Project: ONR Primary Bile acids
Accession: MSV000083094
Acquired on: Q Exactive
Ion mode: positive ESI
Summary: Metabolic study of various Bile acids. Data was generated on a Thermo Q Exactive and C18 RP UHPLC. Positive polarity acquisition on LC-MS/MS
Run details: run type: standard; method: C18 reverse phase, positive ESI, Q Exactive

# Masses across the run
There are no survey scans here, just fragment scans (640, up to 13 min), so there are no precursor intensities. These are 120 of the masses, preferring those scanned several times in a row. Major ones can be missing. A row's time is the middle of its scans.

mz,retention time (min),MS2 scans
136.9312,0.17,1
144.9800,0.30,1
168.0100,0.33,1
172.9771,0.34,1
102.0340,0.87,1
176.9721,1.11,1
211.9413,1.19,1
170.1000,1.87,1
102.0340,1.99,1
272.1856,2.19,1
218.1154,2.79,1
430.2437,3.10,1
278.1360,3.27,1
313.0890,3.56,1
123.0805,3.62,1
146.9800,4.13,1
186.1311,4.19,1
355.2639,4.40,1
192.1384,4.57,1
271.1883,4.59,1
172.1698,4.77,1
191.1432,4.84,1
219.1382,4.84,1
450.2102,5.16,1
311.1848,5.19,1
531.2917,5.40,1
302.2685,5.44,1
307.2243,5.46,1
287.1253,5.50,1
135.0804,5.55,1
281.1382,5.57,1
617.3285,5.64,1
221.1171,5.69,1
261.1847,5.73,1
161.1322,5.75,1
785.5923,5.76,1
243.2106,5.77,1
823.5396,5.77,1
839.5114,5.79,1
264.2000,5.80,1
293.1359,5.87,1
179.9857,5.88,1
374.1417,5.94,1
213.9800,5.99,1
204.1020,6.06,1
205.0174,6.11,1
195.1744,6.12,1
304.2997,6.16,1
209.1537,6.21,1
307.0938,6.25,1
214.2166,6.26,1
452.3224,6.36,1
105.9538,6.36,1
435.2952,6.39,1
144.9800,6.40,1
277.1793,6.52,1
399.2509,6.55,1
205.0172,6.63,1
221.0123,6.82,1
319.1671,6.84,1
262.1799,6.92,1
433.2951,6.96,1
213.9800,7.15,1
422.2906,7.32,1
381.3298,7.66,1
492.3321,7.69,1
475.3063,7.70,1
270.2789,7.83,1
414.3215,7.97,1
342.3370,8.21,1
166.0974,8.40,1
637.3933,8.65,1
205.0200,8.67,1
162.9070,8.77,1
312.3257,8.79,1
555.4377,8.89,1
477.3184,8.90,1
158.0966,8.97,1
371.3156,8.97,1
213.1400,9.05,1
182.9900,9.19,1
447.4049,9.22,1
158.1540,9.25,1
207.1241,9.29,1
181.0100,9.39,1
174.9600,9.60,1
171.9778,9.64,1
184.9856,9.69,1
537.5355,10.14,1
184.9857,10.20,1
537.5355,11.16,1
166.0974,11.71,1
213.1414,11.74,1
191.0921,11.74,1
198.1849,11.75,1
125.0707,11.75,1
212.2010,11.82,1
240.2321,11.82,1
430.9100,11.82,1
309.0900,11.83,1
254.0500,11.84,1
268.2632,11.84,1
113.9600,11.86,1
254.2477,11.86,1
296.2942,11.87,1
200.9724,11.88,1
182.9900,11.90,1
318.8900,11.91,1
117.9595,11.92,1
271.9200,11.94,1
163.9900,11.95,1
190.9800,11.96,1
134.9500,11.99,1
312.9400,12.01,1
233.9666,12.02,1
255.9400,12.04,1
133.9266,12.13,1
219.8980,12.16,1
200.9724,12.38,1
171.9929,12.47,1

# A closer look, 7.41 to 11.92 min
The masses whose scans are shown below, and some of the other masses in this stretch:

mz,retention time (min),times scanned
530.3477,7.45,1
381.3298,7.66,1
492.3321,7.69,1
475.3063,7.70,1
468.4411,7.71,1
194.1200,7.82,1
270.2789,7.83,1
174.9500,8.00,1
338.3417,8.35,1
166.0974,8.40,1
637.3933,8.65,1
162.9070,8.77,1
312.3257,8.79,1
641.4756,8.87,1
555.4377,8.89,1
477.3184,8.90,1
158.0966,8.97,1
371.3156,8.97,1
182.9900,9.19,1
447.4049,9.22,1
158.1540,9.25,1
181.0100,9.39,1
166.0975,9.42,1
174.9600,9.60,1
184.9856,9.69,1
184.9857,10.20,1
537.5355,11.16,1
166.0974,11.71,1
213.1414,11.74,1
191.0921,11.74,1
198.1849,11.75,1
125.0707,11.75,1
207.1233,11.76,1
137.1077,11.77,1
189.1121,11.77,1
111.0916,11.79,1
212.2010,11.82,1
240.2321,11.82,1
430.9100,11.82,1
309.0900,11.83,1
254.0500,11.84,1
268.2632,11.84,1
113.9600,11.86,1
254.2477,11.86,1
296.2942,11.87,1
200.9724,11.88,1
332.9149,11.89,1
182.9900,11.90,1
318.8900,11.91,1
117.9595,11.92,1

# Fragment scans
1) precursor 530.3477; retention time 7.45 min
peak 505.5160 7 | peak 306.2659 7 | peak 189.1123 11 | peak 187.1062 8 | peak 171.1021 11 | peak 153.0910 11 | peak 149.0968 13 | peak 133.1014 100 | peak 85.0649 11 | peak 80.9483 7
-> Likely formula C31H44O6 ([M+NH4]+, ion C31H48NO6+). (p = 0.85). Class: Benzene and substituted derivatives.
Assigned peaks:
189.1123: C9H17O4+
171.1021: C9H15O3+
153.0910: C9H13O2+
149.0968: C10H13O+
133.1014: C10H13+
85.0649: C5H9O+

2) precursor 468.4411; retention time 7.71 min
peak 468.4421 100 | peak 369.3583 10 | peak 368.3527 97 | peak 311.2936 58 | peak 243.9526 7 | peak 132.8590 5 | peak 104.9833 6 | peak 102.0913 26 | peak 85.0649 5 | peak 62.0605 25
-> [M+H]+ of C29H57NO3; probably CCCCCCCCCCCCCCCCCC(=O)OCCN1C(C)(C)CC(O)CC1(C)C or a near isomer. (p = 0.70). Class: Fatty Acyls.
Assigned peaks:
468.4421: precursor
368.3527: C23H46NO2+
311.2936: C20H39O2+
102.0913: C5H12NO+
85.0649: C5H9O+
62.0605: C2H8NO+

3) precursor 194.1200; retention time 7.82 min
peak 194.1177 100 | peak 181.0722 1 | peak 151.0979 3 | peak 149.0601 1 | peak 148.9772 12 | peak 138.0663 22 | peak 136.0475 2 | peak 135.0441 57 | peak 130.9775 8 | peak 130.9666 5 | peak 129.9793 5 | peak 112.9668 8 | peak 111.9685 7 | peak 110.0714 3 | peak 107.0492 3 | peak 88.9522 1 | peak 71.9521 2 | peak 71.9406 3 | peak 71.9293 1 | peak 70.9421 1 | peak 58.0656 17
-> No confident formula. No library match.

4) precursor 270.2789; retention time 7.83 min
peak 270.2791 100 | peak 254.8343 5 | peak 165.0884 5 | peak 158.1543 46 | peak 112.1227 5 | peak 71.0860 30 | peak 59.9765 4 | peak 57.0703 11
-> Likely formula C17H35NO ([M+H]+, ion C17H36NO+). (p = 0.96).
Chance of each structure for C17H35NO [M+H]+:
N,N-bis(2-ethylhexyl)formamide, CCCCC(CC)CN(C=O)CC(CC)CCCC, p=0.28
N,N-dioctylformamide, CCCCCCCCN(C=O)CCCCCCCC, p=0.06
N-octylnonanamide, CCCCCCCCNC(=O)CCCCCCCC, p=0.04
not listed, p=0.62
Assigned peaks:
270.2791: precursor
158.1543: C9H20NO+
71.0860: C5H11+
57.0703: C4H9+

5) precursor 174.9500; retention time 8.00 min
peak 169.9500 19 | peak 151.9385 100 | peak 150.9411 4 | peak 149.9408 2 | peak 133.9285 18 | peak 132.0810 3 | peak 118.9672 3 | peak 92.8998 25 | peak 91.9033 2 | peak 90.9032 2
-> Likely inorganic or metal-containing ion. (p = 0.80)

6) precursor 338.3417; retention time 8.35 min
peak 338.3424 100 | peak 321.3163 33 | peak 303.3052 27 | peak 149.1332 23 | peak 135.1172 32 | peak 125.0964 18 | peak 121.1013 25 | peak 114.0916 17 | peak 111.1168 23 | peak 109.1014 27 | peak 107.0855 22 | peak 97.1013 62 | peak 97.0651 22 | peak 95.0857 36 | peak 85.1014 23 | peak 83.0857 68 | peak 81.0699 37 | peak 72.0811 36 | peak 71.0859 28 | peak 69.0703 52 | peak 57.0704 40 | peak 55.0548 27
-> Lipid FA 22:1 amide (C22H43NO, [M+H]+), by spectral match. The chain is known only by its carbons and double bonds. Belongs to fatty acid amide.
Assigned peaks:
338.3424: precursor
321.3163: C22H41O+
303.3052: C22H39+
149.1332: C11H17+
135.1172: C10H15+
125.0964: C8H13O+
121.1013: C9H13+
114.0916: C6H12NO+
111.1168: C8H15+
109.1014: C8H13+
107.0855: C8H11+
97.1013: C7H13+
97.0651: C6H9O+
95.0857: C7H11+
85.1014: C6H13+
83.0857: C6H11+
81.0699: C6H9+
71.0859: C5H11+
69.0703: C5H9+
57.0704: C4H9+
55.0548: C4H7+

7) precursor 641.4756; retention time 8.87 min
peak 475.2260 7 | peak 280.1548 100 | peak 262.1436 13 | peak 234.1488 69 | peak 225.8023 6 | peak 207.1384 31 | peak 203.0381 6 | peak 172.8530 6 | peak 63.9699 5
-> Tentative composition C35H65N2O8+. (p = 0.68).
Assigned peaks:
280.1548: C15H22NO4+
262.1436: C15H20NO3+
234.1488: C14H20NO2+
207.1384: C13H19O2+

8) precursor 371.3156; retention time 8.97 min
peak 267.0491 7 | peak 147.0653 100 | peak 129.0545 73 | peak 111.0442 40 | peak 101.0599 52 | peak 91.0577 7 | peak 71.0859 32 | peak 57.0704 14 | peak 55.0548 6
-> [M+H]+, C22H42O4, CCCCC(CC)COC(=O)CCCCC(=O)OCC(CC)CCCC, Di(2-ethylhexyl) adipate [level 2] Stereochemistry is not determined. Belongs to Lipids and lipid-like molecules > Fatty Acyls.
Assigned peaks:
147.0653: C6H11O4+
129.0545: C6H9O3+
111.0442: C6H7O2+
101.0599: C5H9O2+
71.0859: C5H11+
57.0704: C4H9+
55.0548: C4H7+

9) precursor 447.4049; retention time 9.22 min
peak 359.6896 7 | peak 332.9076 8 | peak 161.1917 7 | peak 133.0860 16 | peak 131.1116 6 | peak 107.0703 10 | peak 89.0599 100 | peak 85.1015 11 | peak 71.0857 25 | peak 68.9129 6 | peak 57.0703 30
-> [M+H]+ of C26H54O5; a weak lead is 2-[2-[2-(2-octadecoxyethoxy)ethoxy]ethoxy]ethanol, CCCCCCCCCCCCCCCCCCOCCOCCOCCOCCO or something close to it. (p = 0.51). Class: Organooxygen compounds.
Assigned peaks:
107.0703: C4H11O3+
85.1015: C6H13+
71.0857: C5H11+
57.0703: C4H9+

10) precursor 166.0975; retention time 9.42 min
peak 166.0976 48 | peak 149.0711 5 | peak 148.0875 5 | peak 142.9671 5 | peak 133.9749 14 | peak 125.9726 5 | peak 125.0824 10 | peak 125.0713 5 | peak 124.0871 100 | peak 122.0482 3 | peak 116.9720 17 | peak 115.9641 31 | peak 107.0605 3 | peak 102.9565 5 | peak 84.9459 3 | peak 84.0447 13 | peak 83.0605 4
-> Likely formula C8H11N3O ([M+H]+, ion C8H12N3O+). (p = 0.93).
Assigned peaks:
166.0976: precursor
149.0711: C8H9N2O+
148.0875: C8H10N3+
125.0713: C6H9N2O+
124.0871: C6H10N3+
84.0447: C4H6NO+

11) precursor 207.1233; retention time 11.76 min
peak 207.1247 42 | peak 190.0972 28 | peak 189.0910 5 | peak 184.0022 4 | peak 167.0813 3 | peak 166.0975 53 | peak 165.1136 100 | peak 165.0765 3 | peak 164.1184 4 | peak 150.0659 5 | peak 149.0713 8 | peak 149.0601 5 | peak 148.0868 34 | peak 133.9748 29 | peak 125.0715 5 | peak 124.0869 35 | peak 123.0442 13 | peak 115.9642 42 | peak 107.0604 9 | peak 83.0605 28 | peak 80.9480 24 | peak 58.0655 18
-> The ion is C10H15N4O+. (p = 0.95).
Assigned peaks:
207.1247: precursor
190.0972: C10H12N3O+
166.0975: C8H12N3O+
165.1136: C8H13N4+
150.0659: C7H8N3O+
149.0713: C8H9N2O+
148.0868: C8H10N3+
125.0715: C6H9N2O+
124.0869: C6H10N3+
107.0604: C6H7N2+
83.0605: C4H7N2+
58.0655: C3H8N+

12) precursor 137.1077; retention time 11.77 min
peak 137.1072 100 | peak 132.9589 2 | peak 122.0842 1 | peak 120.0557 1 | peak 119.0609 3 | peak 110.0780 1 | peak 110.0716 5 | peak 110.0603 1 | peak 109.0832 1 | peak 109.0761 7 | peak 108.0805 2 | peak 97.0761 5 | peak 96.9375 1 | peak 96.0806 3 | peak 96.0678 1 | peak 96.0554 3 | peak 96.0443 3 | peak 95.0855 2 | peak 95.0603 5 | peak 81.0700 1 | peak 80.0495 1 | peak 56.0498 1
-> The ion is C8H13N2+. (p = 0.98).
Assigned peaks:
137.1072: precursor
122.0842: C7H10N2+•
109.0761: C6H9N2+
108.0805: C7H10N+
97.0761: C5H9N2+
96.0806: C6H10N+
95.0855: C7H11+
95.0603: C5H7N2+
81.0700: C6H9+
80.0495: C5H6N+
56.0498: C3H6N+

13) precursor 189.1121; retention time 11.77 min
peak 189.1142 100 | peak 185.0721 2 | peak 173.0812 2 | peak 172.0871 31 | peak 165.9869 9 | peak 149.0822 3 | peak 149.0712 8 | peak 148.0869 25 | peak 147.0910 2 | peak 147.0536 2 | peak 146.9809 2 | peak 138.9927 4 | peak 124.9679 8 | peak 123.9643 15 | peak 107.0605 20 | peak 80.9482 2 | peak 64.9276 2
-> No confident formula. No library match.

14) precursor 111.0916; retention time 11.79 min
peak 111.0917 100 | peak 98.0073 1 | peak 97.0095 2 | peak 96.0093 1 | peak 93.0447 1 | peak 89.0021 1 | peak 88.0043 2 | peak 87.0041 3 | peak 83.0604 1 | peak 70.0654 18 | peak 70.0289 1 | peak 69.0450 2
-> The ion is C6H11N2+. A better scan would help confirm this. (p = 0.98).
Assigned peaks:
111.0917: precursor
83.0604: C4H7N2+
70.0654: C4H8N+
69.0450: C3H5N2+

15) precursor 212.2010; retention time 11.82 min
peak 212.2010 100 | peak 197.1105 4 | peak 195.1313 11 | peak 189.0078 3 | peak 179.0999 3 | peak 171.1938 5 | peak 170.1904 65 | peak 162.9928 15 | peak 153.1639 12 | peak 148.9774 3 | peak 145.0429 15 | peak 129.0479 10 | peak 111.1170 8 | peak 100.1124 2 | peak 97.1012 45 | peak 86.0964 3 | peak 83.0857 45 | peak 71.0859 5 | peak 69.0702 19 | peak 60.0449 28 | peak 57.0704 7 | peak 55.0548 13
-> The ion is C13H26NO+. (p = 1.00).
Assigned peaks:
212.2010: precursor
170.1904: C11H24N+
153.1639: C11H21+
111.1170: C8H15+
97.1012: C7H13+
86.0964: C5H12N+
83.0857: C6H11+
71.0859: C5H11+
69.0702: C5H9+
60.0449: C2H6NO+
57.0704: C4H9+
55.0548: C4H7+

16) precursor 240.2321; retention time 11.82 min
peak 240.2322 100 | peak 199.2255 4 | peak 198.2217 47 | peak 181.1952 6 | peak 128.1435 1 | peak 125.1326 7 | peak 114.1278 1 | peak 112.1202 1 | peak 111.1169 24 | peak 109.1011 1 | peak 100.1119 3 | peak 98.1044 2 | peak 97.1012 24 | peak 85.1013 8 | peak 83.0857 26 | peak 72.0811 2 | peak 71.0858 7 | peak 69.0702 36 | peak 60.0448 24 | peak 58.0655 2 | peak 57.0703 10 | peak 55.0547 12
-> The ion is C15H30NO+. (p = 1.00).
Assigned peaks:
240.2322: precursor
198.2217: C13H28N+
181.1952: C13H25+
125.1326: C9H17+
111.1169: C8H15+
100.1119: C6H14N+
97.1012: C7H13+
85.1013: C6H13+
83.0857: C6H11+
71.0858: C5H11+
69.0702: C5H9+
60.0448: C2H6NO+
58.0655: C3H8N+
57.0703: C4H9+
55.0547: C4H7+

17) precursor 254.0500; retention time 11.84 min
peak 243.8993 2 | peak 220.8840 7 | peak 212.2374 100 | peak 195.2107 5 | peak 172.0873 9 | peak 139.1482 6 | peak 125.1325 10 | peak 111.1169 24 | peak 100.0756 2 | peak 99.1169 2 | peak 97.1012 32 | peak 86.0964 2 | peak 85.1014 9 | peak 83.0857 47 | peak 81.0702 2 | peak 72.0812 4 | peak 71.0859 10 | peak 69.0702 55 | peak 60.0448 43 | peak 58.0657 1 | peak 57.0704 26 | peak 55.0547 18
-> No confident formula. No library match.

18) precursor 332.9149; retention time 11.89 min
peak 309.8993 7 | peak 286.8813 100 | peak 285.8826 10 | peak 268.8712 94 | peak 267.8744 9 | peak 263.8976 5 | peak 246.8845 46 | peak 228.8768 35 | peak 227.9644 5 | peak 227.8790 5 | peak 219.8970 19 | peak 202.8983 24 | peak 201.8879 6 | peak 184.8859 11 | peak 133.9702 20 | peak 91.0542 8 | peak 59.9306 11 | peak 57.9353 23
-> Likely inorganic or metal-containing ion. (p = 0.80)

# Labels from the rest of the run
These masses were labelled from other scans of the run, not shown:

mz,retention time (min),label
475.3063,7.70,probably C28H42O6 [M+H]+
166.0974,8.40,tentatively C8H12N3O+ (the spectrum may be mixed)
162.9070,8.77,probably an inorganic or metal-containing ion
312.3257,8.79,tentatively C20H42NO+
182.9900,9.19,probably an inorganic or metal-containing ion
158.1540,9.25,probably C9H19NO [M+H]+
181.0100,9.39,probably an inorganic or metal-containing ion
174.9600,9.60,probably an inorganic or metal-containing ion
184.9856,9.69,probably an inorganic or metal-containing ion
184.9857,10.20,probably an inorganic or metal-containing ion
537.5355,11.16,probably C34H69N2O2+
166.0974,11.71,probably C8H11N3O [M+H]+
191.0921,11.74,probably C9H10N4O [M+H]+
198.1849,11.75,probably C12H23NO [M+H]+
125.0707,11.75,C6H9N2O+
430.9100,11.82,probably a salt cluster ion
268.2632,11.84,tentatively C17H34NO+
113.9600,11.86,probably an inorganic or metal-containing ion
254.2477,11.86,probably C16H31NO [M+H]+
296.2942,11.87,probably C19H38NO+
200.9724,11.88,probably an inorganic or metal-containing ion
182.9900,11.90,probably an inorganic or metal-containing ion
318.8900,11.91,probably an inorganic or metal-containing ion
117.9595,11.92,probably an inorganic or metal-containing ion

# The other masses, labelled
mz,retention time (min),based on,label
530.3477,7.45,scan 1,probably C31H44O6 [M+NH4]+
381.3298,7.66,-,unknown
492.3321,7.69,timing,probably [M+NH4]+ of the molecule that gives 475.3063 (C28H42O6)
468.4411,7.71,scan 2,"likely CCCCCCCCCCCCCCCCCC(=O)OCCN1C(C)(C)CC(O)CC1(C)C or an isomer, C29H57NO3 [M+H]+, usually a lab contaminant"
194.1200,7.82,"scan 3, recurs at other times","unknown (perhaps background, or a peak's tail)"
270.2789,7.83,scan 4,probably C17H35NO [M+H]+
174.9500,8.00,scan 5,probably an inorganic or metal-containing ion
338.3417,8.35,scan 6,"putatively FA 22:1 amide, C22H43NO [M+H]+, usually a lab contaminant"
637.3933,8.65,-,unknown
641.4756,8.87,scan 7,tentatively C35H65N2O8+
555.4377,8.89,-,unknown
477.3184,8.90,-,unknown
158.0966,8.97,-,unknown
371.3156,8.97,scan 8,"putatively Di(2-ethylhexyl) adipate, C22H42O4 [M+H]+, usually a lab contaminant"
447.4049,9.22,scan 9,"tentatively 2-[2-[2-(2-octadecoxyethoxy)ethoxy]ethoxy]ethanol or an isomer, C26H54O5 [M+H]+, usually a lab contaminant"
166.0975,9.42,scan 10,probably C8H11N3O [M+H]+
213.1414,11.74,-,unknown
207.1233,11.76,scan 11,C10H15N4O+
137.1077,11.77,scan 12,C8H13N2+
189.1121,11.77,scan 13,unknown
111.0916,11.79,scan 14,probably C6H11N2+
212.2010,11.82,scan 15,C13H26NO+
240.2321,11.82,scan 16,C15H30NO+
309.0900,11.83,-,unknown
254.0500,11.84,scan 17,unknown
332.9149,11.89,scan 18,probably an inorganic or metal-containing ion

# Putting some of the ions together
- At 7.70 min, 2 masses probably come from one molecule, C28H42O6: 475.3063 [M+H]+ and 492.3321 [M+NH4]+.